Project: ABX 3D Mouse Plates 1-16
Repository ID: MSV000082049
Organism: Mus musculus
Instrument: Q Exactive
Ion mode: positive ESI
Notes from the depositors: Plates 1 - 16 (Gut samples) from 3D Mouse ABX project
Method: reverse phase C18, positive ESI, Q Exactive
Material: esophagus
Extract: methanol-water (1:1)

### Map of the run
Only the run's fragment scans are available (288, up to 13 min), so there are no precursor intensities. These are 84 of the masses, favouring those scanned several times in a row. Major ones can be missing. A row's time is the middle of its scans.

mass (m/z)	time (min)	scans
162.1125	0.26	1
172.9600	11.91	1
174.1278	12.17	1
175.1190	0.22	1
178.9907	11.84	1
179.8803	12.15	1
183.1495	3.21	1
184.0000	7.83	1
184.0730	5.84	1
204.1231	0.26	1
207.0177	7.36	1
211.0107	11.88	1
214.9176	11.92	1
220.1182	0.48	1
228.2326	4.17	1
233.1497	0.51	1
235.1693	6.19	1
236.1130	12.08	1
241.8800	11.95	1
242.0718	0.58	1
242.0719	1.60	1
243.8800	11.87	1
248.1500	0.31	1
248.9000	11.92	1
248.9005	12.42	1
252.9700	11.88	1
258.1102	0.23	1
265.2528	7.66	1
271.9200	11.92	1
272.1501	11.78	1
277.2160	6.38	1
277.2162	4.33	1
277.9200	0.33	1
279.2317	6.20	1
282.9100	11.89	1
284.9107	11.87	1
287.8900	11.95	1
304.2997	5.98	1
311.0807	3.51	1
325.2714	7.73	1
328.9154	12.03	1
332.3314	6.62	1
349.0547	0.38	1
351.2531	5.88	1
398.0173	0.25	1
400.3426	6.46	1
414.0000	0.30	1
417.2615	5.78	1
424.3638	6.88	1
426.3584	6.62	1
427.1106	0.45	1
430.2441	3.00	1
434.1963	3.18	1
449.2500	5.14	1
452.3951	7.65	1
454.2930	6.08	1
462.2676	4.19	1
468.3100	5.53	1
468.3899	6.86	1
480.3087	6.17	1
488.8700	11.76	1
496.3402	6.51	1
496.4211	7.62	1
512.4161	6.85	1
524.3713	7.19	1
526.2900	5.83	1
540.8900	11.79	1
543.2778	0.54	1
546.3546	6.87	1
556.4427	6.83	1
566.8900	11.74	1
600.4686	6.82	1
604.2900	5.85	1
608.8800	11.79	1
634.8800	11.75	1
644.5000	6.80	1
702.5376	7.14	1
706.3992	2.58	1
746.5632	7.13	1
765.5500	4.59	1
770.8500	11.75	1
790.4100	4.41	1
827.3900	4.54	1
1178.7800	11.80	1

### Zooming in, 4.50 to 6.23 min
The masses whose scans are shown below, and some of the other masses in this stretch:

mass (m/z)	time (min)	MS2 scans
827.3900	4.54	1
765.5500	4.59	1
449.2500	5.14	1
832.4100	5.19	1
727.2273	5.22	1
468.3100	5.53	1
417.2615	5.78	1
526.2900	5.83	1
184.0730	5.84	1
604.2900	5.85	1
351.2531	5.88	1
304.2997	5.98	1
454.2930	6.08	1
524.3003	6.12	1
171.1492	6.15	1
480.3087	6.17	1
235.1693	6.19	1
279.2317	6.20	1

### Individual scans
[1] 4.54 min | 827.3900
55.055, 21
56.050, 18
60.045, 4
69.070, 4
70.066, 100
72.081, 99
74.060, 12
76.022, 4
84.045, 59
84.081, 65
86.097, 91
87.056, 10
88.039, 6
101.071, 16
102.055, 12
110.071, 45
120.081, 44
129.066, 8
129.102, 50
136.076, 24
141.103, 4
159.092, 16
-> Small ions: 159.092 C10H11N2+, 136.076 C8H10NO+, 129.102 C6H13N2O+, 129.066 C5H9N2O2+, 120.081 C8H10N+, 110.071 C5H8N3+, 102.055 C4H8NO2+, 101.071 C4H9N2O+, 88.039 C3H6NO2+, 87.056 C3H7N2O+, 86.097 C5H12N+, 84.081 C5H10N+, 84.045 C4H6NO+, 74.060 C3H8NO+, 72.081 C4H10N+, 70.066 C4H8N+, 56.050 C3H6N+, 55.055 C4H7+.

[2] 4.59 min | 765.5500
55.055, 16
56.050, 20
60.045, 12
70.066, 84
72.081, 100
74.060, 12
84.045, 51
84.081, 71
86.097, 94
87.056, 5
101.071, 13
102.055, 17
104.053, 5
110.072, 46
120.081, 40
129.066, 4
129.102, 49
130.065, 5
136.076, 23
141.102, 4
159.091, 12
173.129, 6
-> Small ions: 173.129 C8H17N2O2+, 159.091 C10H11N2+, 136.076 C8H10NO+, 129.102 C6H13N2O+, 120.081 C8H10N+, 110.072 C5H8N3+, 102.055 C4H8NO2+, 101.071 C4H9N2O+, 86.097 C5H12N+, 84.081 C5H10N+, 84.045 C4H6NO+, 74.060 C3H8NO+, 72.081 C4H10N+, 70.066 C4H8N+, 60.045 C2H6NO+, 56.050 C3H6N+, 55.055 C4H7+.

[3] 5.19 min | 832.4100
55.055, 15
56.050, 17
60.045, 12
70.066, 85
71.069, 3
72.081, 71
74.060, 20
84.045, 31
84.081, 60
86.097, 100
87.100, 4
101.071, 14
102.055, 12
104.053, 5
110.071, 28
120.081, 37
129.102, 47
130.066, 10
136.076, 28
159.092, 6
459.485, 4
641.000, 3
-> Small ions: 159.092 C10H11N2+, 136.076 C8H10NO+, 130.066 C9H8N+, 129.102 C6H13N2O+, 120.081 C8H10N+, 110.071 C5H8N3+, 102.055 C4H8NO2+, 101.071 C4H9N2O+, 86.097 C5H12N+, 84.081 C5H10N+, 84.045 C4H6NO+, 74.060 C3H8NO+, 72.081 C4H10N+, 70.066 C4H8N+, 60.045 C2H6NO+, 56.050 C3H6N+, 55.055 C4H7+.

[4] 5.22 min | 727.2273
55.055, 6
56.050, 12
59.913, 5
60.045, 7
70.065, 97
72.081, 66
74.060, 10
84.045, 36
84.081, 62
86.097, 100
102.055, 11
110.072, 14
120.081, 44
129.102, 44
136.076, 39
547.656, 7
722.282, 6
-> Small ions: 136.076 C8H10NO+, 129.102 C6H13N2O+, 120.081 C8H10N+, 110.072 C5H8N3+, 102.055 C4H8NO2+, 86.097 C5H12N+, 84.081 C5H10N+, 84.045 C4H6NO+, 74.060 C3H8NO+, 72.081 C4H10N+, 70.065 C4H8N+, 56.050 C3H6N+, 55.055 C4H7+.

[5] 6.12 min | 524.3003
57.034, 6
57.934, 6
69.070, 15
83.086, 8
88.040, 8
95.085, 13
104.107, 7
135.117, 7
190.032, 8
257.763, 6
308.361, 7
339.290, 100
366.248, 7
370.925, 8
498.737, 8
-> Best ion formula, uncertain: C24H47NO9P+. Estimated probability 0.89. Class: Glycerophospholipids.
Assigned peaks:
  57.034 = C3H5O+
  69.070 = C5H9+
  83.086 = C6H11+
  88.040 = C3H6NO2+
  95.085 = C7H11+
  104.107 = C5H14NO+
  135.117 = C10H15+
  339.290 = C21H39O3+ (loss of C3H8NO6P)

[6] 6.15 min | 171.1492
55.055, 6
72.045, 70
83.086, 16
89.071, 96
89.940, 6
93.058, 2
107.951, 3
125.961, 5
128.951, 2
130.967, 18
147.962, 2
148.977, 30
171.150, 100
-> Tentatively 3-Cyclohexyl-1,1-dimethylurea, CN(C)C(=O)NC1CCCCC1 (C9H18N2O, [M+H]+). Estimated probability 0.58.
Chance of each structure for C9H18N2O [M+H]+:
  3-Cyclohexyl-1,1-dimethylurea, CN(C)C(=O)NC1CCCCC1: 0.58
  none of these: 0.42
Assigned peaks:
  55.055 = C4H7+ (loss of C5H12N2O)
  72.045 = C3H6NO+ (loss of C6H13N)
  83.086 = C6H11+ (loss of C3H8N2O)
  89.071 = C3H9N2O+ (loss of C6H10)
  171.150 = precursor

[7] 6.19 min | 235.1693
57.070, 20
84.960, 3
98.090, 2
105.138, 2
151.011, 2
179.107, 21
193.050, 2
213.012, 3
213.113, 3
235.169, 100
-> Tentatively 3,5-Ditert-butyl-4-hydroxybenzaldehyde, CC(C)(C)c1cc(C=O)cc(C(C)(C)C)c1O (C15H22O2, [M+H]+). Estimated probability 0.55.
Chance of each structure for C15H22O2 [M+H]+:
  3,5-Ditert-butyl-4-hydroxybenzaldehyde, CC(C)(C)c1cc(C=O)cc(C(C)(C)C)c1O: 0.55
  3,5-Di-tert-butylsalicylaldehyde, CC(C)(C)c1cc(C=O)c(O)c(C(C)(C)C)c1: 0.10
  none of these: 0.35
Assigned peaks:
  57.070 = C4H9+ (loss of C11H14O2)
  179.107 = C11H15O2+ (loss of C4H8)
  235.169 = precursor

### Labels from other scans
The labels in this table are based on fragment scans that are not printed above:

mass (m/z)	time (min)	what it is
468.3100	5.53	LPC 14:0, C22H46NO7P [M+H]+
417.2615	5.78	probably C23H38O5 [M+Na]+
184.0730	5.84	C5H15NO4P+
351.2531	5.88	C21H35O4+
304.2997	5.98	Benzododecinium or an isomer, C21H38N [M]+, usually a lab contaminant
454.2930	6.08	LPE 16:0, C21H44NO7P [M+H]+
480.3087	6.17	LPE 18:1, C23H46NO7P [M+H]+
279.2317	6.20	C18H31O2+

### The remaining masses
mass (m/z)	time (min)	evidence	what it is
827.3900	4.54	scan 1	not assigned
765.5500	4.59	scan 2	not assigned
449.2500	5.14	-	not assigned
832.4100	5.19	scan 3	not assigned
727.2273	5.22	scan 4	not assigned
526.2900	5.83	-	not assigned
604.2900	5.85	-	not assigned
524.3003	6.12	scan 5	tentatively C24H47NO9P+
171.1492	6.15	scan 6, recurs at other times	tentatively 3-Cyclohexyl-1,1-dimethylurea, C9H18N2O [M+H]+ (perhaps background, or a peak's tail)
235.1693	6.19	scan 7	tentatively 3,5-Ditert-butyl-4-hydroxybenzaldehyde, C15H22O2 [M+H]+, usually a lab contaminant